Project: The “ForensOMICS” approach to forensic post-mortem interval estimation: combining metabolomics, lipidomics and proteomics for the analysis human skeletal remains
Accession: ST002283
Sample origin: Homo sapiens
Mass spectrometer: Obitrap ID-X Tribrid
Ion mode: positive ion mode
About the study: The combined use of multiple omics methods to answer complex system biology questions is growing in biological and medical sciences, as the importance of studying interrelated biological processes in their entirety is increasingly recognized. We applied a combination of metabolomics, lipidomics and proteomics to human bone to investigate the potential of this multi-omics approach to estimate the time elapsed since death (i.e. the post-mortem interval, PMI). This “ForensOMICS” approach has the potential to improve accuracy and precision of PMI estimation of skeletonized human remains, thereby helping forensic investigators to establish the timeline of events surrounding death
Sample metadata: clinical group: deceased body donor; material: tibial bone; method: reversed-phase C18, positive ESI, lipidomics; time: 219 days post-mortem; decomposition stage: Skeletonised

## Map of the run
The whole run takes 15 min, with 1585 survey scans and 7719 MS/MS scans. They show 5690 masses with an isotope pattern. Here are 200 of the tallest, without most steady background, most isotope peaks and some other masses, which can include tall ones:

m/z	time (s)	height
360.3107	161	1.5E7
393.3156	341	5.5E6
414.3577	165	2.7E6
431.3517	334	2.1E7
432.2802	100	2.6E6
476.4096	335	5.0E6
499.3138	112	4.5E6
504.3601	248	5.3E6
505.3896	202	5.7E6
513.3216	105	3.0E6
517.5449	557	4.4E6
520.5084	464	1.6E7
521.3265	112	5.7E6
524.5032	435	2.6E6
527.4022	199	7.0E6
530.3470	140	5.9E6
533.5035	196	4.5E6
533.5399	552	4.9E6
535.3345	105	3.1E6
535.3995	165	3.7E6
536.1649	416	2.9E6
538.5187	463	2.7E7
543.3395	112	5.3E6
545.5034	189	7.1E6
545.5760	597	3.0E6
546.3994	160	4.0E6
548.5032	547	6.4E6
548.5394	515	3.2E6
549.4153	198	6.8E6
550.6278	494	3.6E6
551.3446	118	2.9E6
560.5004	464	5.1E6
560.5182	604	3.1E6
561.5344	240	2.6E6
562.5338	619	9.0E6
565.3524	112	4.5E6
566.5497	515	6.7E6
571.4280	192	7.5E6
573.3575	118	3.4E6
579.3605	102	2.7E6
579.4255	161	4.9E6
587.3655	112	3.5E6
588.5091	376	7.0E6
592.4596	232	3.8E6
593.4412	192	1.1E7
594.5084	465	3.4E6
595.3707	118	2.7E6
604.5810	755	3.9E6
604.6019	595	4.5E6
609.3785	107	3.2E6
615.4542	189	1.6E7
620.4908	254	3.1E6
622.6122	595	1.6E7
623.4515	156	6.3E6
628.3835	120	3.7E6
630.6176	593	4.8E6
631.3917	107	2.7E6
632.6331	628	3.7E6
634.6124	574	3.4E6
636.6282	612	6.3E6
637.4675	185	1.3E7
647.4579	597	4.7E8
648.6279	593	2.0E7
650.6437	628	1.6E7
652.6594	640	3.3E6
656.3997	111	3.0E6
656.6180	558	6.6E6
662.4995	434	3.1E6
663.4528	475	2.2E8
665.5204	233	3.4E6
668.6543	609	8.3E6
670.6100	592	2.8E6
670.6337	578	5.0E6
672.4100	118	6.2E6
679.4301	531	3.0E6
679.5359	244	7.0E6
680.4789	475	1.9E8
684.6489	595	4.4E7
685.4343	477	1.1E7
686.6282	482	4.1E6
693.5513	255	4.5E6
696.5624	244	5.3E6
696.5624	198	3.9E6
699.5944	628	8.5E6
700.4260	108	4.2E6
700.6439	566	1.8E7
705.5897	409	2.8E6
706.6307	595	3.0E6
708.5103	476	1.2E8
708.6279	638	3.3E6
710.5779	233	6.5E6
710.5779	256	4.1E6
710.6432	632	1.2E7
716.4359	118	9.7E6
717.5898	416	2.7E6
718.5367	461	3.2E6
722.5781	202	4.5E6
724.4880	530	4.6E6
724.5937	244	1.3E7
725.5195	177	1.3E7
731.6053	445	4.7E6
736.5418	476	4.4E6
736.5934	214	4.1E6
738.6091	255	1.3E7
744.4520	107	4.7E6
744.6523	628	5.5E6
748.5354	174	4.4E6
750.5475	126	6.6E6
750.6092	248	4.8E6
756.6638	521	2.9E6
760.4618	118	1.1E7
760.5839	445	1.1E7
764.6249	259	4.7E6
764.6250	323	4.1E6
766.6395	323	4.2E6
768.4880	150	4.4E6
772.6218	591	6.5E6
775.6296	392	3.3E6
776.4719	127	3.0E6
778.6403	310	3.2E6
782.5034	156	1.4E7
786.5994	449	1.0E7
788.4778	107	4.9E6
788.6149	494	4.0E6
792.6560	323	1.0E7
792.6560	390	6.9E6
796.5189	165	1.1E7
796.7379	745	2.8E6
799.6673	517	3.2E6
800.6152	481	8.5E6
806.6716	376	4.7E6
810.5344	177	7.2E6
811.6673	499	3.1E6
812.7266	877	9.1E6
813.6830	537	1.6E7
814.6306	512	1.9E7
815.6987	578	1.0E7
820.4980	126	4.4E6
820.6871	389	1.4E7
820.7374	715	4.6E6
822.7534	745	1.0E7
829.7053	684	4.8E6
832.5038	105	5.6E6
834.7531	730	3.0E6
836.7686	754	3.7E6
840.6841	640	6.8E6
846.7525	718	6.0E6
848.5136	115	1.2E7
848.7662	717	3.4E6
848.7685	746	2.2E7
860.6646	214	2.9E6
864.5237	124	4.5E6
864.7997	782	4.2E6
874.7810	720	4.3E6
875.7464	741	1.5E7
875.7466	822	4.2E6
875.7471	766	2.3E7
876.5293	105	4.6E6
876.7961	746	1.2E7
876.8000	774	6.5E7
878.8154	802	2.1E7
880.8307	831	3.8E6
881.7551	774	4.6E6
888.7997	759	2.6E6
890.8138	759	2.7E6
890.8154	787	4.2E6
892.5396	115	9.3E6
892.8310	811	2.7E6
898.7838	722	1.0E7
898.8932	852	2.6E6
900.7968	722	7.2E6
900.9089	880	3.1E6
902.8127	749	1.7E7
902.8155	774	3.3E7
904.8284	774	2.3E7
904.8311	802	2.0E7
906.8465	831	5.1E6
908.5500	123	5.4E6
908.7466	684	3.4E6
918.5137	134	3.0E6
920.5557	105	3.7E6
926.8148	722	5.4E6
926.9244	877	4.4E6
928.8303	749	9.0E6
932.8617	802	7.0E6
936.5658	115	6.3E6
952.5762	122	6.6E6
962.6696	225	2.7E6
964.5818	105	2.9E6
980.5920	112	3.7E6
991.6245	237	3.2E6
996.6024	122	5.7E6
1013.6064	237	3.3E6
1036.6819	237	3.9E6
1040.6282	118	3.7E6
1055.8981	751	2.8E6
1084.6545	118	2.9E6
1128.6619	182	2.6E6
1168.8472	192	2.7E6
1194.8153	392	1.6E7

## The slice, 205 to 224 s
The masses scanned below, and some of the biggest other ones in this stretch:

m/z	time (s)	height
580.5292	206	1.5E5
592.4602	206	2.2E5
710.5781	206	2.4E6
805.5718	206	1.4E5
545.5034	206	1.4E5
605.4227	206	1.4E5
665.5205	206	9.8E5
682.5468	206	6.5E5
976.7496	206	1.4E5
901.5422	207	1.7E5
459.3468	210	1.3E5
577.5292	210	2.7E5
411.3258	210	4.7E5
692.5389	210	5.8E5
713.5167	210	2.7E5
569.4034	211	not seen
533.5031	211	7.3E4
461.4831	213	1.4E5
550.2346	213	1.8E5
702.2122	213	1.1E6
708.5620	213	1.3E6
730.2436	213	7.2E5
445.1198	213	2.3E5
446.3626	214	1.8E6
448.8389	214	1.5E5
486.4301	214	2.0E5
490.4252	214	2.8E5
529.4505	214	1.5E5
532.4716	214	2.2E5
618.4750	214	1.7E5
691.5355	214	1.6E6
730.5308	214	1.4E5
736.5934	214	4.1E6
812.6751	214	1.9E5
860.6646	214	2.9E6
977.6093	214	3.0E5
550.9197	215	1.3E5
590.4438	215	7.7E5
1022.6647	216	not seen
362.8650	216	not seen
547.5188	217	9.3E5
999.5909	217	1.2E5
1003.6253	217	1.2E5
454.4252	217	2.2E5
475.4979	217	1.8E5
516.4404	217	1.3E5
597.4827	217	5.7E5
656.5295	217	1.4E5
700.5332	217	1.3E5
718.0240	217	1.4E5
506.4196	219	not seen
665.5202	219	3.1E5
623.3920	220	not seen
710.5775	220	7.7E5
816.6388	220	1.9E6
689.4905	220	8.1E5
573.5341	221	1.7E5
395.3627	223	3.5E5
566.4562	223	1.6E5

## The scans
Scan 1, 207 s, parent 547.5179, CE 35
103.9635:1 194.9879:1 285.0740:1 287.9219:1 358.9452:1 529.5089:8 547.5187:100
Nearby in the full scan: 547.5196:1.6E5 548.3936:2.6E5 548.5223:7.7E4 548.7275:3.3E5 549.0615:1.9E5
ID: Tentative composition C35H67N2O2+. A better scan would help confirm this. Estimated probability 0.74.
Peaks: 547.5187 = C35H67N2O2+ (precursor) | 529.5089 = C35H65N2O+ (H2O lost)

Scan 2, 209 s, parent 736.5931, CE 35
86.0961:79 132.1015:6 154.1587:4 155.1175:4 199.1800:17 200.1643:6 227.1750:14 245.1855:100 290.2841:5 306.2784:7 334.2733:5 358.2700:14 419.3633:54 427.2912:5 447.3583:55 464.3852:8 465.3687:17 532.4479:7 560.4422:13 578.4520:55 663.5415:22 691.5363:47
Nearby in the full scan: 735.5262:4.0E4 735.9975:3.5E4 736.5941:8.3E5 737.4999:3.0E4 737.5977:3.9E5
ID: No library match. Formula: undetermined. Losses from the precursor: C2H7N to 691.5363. Low-mass fragments fit 132.1015 C6H14NO2+, 86.0961 C5H12N+. Often a marker: 86.0961 (leucine or isoleucine immonium); isomers are possible.

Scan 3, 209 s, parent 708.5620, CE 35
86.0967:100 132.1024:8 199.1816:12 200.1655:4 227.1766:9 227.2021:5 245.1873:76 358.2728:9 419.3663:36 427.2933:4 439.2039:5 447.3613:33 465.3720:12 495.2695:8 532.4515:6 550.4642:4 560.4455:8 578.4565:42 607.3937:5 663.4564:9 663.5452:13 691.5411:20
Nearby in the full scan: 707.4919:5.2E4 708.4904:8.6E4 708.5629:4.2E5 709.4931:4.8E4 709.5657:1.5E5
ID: Tentative composition C39H74N5O6+. Another ion of the same compound would help confirm this. Estimated probability 0.75.
Peaks: 532.4515 = C37H58NO+ | 358.2728 = C23H36NO2+ | 245.1873 = C15H23N3+• | 132.1024 = C6H14NO2+ | 86.0967 = C5H12N+

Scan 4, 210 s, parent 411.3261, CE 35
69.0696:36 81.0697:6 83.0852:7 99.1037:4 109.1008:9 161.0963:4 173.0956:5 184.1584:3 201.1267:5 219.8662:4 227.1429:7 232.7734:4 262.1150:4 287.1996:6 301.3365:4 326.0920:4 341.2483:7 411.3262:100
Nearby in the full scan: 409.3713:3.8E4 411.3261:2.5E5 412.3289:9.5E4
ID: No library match. Formula candidates: C28H43O2+ 0.16. Low-mass fragments fit 109.1008 C8H13+, 83.0852 C6H11+, 81.0697 C6H9+, 69.0696 C5H9+.

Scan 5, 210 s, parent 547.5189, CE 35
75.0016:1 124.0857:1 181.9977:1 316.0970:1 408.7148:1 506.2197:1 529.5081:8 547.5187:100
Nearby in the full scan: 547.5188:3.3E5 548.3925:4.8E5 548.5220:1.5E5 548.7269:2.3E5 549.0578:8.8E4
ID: Tentative composition C35H67N2O2+. Estimated probability 0.63.
Peaks: 547.5187 = C35H67N2O2+ (precursor) | 529.5081 = C35H65N2O+ (H2O lost)

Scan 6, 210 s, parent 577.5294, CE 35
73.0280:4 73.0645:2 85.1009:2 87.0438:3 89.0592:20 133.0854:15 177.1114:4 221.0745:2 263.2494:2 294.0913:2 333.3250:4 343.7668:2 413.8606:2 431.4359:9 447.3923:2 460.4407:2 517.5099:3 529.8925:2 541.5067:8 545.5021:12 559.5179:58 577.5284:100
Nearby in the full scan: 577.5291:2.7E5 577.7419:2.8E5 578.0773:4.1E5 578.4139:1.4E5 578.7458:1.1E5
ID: Tentative composition C36H69N2O3+. Another ion of the same compound would help confirm this. Estimated probability 0.78. The spectrum may be mixed.
Peaks: 577.5284 = C36H69N2O3+ (precursor) | 559.5179 = C36H67N2O2+ (H2O lost) | 545.5021 = C35H65N2O2+ (CH4O lost) | 541.5067 = C36H65N2O+ (2 H2O lost) | 447.3923 = C28H51N2O2+ | 431.4359 = C29H55N2+ | 333.3250 = C22H41N2+ | 87.0438 = C4H7O2+ | 85.1009 = C6H13+ | 73.0280 = C3H5O2+

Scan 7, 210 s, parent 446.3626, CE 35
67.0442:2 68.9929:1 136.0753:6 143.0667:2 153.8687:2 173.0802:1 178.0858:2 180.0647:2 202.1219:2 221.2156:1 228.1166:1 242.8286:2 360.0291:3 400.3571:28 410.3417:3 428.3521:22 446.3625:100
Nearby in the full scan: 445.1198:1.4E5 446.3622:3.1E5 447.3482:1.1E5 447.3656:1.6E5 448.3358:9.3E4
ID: C28H48NO3+ fits the precursor's mass; [M+H]+ of C28H47NO3. Structure not assigned.
Peaks: 446.3625 = C28H48NO3+ (precursor) | 428.3521 = C28H46NO2+ (H2O lost) | 410.3417 = C28H44NO+ (2 H2O lost) | 400.3571 = C27H46NO+ (CH2O2 lost) | 202.1219 = C13H16NO+ | 180.0647 = C9H10NO3+ | 178.0858 = C10H12NO2+ | 136.0753 = C8H10NO+

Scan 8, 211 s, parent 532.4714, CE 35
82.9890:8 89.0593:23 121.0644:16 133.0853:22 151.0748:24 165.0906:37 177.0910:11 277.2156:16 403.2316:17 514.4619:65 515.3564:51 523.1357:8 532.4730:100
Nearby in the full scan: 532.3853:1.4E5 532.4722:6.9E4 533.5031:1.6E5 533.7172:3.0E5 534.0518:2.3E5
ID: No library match. Formula: undetermined. Low-mass fragments fit 165.0906 C10H13O2+, 121.0644 C8H9O+, 89.0593 C4H9O2+. Often a marker: 89.0593 (polyethylene glycol unit); isomers are possible. The spectrum may be mixed.

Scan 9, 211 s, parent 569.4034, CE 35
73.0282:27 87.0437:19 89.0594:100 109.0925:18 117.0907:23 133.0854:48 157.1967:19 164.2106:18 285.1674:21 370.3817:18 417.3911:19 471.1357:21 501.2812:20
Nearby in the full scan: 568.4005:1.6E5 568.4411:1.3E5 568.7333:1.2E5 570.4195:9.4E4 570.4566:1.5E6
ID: Tentative composition C32H57O8+. Estimated probability 0.81.
Peaks: 417.3911 = C25H53O4+ | 117.0907 = C6H13O2+ | 87.0437 = C4H7O2+ | 73.0282 = C3H5O2+

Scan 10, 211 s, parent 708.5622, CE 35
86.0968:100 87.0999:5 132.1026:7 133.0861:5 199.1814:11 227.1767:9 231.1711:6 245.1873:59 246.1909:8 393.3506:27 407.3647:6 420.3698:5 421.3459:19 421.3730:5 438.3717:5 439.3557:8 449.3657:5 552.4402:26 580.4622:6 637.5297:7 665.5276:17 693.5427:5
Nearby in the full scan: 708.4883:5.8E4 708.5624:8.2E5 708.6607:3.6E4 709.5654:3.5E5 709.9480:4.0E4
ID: Tentative composition C39H74N5O6+. Another ion of the same compound would help confirm this. Estimated probability 0.75.
Peaks: 552.4402 = C36H58NO3+ | 421.3730 = C21H49N4O4+ | 245.1873 = C15H23N3+• | 86.0968 = C5H12N+

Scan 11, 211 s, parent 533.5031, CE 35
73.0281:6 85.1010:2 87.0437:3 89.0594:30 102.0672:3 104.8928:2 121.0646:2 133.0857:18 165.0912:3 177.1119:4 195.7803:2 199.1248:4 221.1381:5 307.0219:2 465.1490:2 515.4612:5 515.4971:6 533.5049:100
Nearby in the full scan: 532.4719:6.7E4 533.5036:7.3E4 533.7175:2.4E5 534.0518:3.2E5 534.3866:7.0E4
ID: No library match. Formula: undetermined. Low-mass fragments fit 121.0646 C8H9O+, 89.0594 C4H9O2+, 87.0437 C4H7O2+, 85.1010 C6H13+, 73.0281 C3H5O2+. Often a marker: 89.0594 (polyethylene glycol unit); isomers are possible. The spectrum may be mixed.

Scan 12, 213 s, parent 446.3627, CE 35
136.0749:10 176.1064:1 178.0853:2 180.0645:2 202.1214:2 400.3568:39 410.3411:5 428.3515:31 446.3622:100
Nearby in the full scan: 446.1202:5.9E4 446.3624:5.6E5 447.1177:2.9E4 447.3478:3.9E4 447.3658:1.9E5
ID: Level 4: C28H48NO3+.
Peaks: 446.3622 = C28H48NO3+ (precursor) | 428.3515 = C28H46NO2+ (H2O lost) | 410.3411 = C28H44NO+ (2 H2O lost) | 400.3568 = C27H46NO+ (CH2O2 lost) | 202.1214 = C13H16NO+ | 180.0645 = C9H10NO3+ | 178.0853 = C10H12NO2+ | 136.0749 = C8H10NO+

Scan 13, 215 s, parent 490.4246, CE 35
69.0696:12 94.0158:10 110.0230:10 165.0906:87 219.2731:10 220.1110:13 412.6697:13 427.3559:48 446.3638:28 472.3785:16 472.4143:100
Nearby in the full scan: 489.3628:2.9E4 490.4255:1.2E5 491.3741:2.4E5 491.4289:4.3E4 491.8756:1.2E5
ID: Formula C31H55NO3 ([M+H]+), rings plus double bonds: 5. No structure assigned.
Peaks: 472.4143 = C31H54NO2+ (H2O lost) | 427.3559 = C29H47O2+ | 165.0906 = C10H13O2+ | 110.0230 = C5H4NO2+ | 69.0696 = C5H9+

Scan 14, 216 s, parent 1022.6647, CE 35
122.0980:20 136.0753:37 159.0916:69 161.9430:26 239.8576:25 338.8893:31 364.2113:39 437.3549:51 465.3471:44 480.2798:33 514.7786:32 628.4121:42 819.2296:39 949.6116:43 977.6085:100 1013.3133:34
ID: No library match. Formula: undetermined. Low-mass fragments fit 159.0916 C10H11N2+, 136.0753 C8H10NO+. Often a marker: 159.0916 (tryptophan immonium), 136.0753 (tyrosine immonium); isomers are possible.

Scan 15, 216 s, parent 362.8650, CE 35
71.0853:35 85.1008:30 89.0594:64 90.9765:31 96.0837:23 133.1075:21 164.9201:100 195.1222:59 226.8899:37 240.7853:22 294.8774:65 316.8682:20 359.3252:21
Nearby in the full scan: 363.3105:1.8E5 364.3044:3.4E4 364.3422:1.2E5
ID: Likely inorganic or metal-containing ion. Estimated probability 0.80.

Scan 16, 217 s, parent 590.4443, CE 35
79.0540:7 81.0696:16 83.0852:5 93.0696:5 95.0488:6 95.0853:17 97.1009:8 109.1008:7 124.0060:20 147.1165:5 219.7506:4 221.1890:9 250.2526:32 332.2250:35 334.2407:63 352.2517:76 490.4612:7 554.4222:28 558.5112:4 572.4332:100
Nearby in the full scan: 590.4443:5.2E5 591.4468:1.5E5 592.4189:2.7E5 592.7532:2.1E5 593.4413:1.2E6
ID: Likely formula C32H63NO6S ([M+H]+, ion C32H64NO6S+). Estimated probability 0.96.
Possible structures for C32H63NO6S [M+H]+ (probability): CC(C)CCCCCCCCCCCC(O)C(CS(=O)(=O)O)NC(=O)C(=O)CCCCCCCCCCC(C)C (19%) | CCCCCC=CCCCCCCC(O)C(=O)NC(CS(=O)(=O)O)C(O)CCCCCCCCCCCCCC (9%) | other (72%)
Peaks: 572.4332 = C32H62NO5S+ (H2O lost) | 554.4222 = C32H60NO4S+ (2 H2O lost) | 490.4612 = C32H60NO2+ | 352.2517 = C17H38NO4S+ | 334.2407 = C17H36NO3S+ | 332.2250 = C17H34NO3S+ | 250.2526 = C17H32N+ | 221.1890 = C15H25O+ | 147.1165 = C11H15+ | 124.0060 = C2H6NO3S+ | 109.1008 = C8H13+ | 97.1009 = C7H13+ | 95.0853 = C7H11+ | 95.0488 = C6H7O+ | 93.0696 = C7H9+ | 83.0852 = C6H11+ | 81.0696 = C6H9+ | 79.0540 = C6H7+

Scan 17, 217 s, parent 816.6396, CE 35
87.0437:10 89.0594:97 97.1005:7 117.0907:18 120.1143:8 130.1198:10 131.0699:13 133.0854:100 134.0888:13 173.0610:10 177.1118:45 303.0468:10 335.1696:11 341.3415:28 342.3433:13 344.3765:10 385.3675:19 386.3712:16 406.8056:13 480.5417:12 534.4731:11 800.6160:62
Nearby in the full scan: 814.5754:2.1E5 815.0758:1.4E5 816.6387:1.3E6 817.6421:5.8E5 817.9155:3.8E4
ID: Likely formula C42H86O13 ([M+NH4]+, ion C42H90NO13+). Estimated probability 0.96. Likely class: Organooxygen compounds.
Possible structures for C42H86O13 [M+NH4]+ (probability): CCCCCCCCCCCCCCCCCCOCCOCCOCCOCCOCCOCCOCCOCCOCCOCCOCCOCCO (50%) | CCCCCCCCC(CCCCCCCC)COCCOCCOCCOCCOCCOCCOCCOCCOCCOCCOCCOCCO (3%) | other (47%)
Peaks: 534.4731 = C30H64NO6+ | 385.3675 = C24H49O3+ | 341.3415 = C22H45O2+ | 335.1696 = C15H27O8+ | 177.1118 = C8H17O4+ | 131.0699 = C6H11O3+ | 117.0907 = C6H13O2+ | 97.1005 = C7H13+ | 89.0594 = C4H9O2+ | 87.0437 = C4H7O2+

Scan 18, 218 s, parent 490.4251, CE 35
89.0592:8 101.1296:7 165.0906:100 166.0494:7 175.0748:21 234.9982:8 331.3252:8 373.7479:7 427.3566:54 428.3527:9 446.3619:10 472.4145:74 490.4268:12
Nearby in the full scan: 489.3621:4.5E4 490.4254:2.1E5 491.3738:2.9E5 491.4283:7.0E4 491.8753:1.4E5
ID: Formula only (level 4): C31H55NO3, [M+H]+.
Peaks: 490.4268 = C31H56NO3+ (precursor) | 472.4145 = C31H54NO2+ (H2O lost) | 446.3619 = C28H48NO3+ (C3H8 lost) | 427.3566 = C29H47O2+ | 175.0748 = C11H11O2+ | 166.0494 = C8H8NO3+ | 165.0906 = C10H13O2+

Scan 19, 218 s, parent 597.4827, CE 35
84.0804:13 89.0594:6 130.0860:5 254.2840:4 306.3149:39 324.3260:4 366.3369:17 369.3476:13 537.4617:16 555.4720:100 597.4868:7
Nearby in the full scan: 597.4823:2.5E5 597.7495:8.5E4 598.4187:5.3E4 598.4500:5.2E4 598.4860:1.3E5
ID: Level 4: C34H64N2O6 | [M+H]+.
Peaks: 597.4868 = C34H65N2O6+ (precursor) | 555.4720 = C32H63N2O5+ (C2H2O lost) | 537.4617 = C32H61N2O4+ (C2H4O2 lost) | 369.3476 = C22H45N2O2+ | 366.3369 = C23H44NO2+ | 306.3149 = C21H40N+ | 130.0860 = C6H12NO2+ | 84.0804 = C5H10N+

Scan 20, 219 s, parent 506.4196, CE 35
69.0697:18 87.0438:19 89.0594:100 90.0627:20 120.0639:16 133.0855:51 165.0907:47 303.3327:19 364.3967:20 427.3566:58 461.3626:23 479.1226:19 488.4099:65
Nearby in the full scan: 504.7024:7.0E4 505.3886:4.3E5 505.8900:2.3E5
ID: Tentative composition C31H56NO4+. Estimated probability 0.55.
Peaks: 488.4099 = C31H54NO3+ (H2O lost) | 461.3626 = C29H49O4+ (C2H7N lost) | 427.3566 = C29H47O2+ | 165.0907 = C10H13O2+ | 87.0438 = C4H7O2+ | 69.0697 = C5H9+

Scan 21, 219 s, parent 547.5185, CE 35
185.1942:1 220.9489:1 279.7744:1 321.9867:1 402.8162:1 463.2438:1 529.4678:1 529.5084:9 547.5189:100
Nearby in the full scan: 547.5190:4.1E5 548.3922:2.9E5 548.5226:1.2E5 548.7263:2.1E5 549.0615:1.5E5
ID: Tentative composition C35H67N2O2+. A better scan would help confirm this. Estimated probability 0.74.
Peaks: 547.5189 = C35H67N2O2+ (precursor) | 529.5084 = C35H65N2O+ (H2O lost)

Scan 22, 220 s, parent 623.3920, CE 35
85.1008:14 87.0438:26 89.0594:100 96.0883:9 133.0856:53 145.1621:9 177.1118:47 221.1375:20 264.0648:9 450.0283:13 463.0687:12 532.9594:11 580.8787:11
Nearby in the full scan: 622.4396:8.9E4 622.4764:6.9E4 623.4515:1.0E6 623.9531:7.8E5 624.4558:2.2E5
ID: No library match. Formula: undetermined. Low-mass fragments fit 89.0594 C4H9O2+, 87.0438 C4H7O2+, 85.1008 C6H13+. Often a marker: 89.0594 (polyethylene glycol unit); isomers are possible.

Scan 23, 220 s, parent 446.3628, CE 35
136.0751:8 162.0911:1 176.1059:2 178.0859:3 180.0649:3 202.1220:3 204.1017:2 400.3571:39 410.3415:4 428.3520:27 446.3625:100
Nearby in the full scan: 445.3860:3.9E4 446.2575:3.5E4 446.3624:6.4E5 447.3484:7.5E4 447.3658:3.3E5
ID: Precursor ion composition C28H48NO3+; no structure assigned.
Peaks: 446.3625 = C28H48NO3+ (precursor) | 428.3520 = C28H46NO2+ (H2O lost) | 410.3415 = C28H44NO+ (2 H2O lost) | 400.3571 = C27H46NO+ (CH2O2 lost) | 202.1220 = C13H16NO+ | 180.0649 = C9H10NO3+ | 178.0859 = C10H12NO2+ | 176.1059 = C11H14NO+ | 136.0751 = C8H10NO+

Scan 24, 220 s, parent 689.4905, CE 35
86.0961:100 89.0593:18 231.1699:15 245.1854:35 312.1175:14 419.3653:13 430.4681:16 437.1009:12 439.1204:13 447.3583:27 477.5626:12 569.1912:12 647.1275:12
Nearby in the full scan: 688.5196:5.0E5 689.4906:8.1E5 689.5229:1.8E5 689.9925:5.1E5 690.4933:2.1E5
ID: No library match. Formula: undetermined. Low-mass fragments fit 89.0593 C4H9O2+, 86.0961 C5H12N+. Often a marker: 89.0593 (polyethylene glycol unit), 86.0961 (leucine or isoleucine immonium); isomers are possible.

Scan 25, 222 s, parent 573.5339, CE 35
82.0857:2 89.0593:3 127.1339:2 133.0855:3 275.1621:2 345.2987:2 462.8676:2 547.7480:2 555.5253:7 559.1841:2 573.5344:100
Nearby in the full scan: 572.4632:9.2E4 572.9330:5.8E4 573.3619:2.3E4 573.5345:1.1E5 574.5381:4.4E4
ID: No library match. Formula: undetermined. Low-mass fragments fit 89.0593 C4H9O2+. Often a marker: 89.0593 (polyethylene glycol unit); isomers are possible.

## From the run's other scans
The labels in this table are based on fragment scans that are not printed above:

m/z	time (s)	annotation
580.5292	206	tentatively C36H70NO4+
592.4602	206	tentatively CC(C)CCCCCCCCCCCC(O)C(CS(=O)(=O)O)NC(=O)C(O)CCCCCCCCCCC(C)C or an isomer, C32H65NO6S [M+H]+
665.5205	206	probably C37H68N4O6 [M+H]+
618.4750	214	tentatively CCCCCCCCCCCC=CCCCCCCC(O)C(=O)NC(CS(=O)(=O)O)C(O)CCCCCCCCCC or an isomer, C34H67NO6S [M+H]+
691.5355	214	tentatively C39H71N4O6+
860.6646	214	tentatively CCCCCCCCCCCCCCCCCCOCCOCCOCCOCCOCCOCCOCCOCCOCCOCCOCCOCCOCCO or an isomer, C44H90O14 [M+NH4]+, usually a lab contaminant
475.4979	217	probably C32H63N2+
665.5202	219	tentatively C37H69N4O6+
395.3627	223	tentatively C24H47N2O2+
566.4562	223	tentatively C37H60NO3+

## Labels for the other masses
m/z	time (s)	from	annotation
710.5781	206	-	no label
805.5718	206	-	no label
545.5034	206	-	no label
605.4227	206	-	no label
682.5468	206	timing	probably [M+NH4]+ of the molecule that gives 665.5205 (C37H68N4O6)
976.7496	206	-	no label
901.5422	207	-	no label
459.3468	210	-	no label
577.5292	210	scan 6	tentatively C36H69N2O3+ (the spectrum may be mixed)
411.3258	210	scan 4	no label
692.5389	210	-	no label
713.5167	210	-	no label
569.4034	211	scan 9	tentatively C32H57O8+ (not in the survey scan, so doubtful)
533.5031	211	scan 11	no label
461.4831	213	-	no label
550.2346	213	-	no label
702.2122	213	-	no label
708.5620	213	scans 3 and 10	tentatively C39H74N5O6+
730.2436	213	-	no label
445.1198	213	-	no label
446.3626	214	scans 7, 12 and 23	probably C28H47NO3 [M+H]+
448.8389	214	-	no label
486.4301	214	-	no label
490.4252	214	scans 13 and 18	probably C31H55NO3 [M+H]+
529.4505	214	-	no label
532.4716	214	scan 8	no label
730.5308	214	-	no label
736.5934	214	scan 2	no label
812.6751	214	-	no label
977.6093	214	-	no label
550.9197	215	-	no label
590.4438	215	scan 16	probably C32H63NO6S [M+H]+
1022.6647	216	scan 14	no label
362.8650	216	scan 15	probably an inorganic or metal-containing ion (not in the survey scan, so doubtful)
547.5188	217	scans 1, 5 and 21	tentatively C35H67N2O2+
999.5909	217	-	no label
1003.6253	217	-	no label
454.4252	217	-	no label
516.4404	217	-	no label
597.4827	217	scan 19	probably C34H64N2O6 [M+H]+
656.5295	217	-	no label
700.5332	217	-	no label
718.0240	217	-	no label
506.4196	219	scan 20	tentatively C31H56NO4+ (not in the survey scan, so doubtful)
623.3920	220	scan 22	no label
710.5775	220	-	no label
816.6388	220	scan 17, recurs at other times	probably C42H86O13 [M+NH4]+ (perhaps background, or a peak's tail)
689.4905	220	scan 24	no label
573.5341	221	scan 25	no label

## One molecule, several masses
- At 206 s, 2 masses probably come from one molecule, C37H68N4O6: 665.5205 [M+H]+ and 682.5468 [M+NH4]+.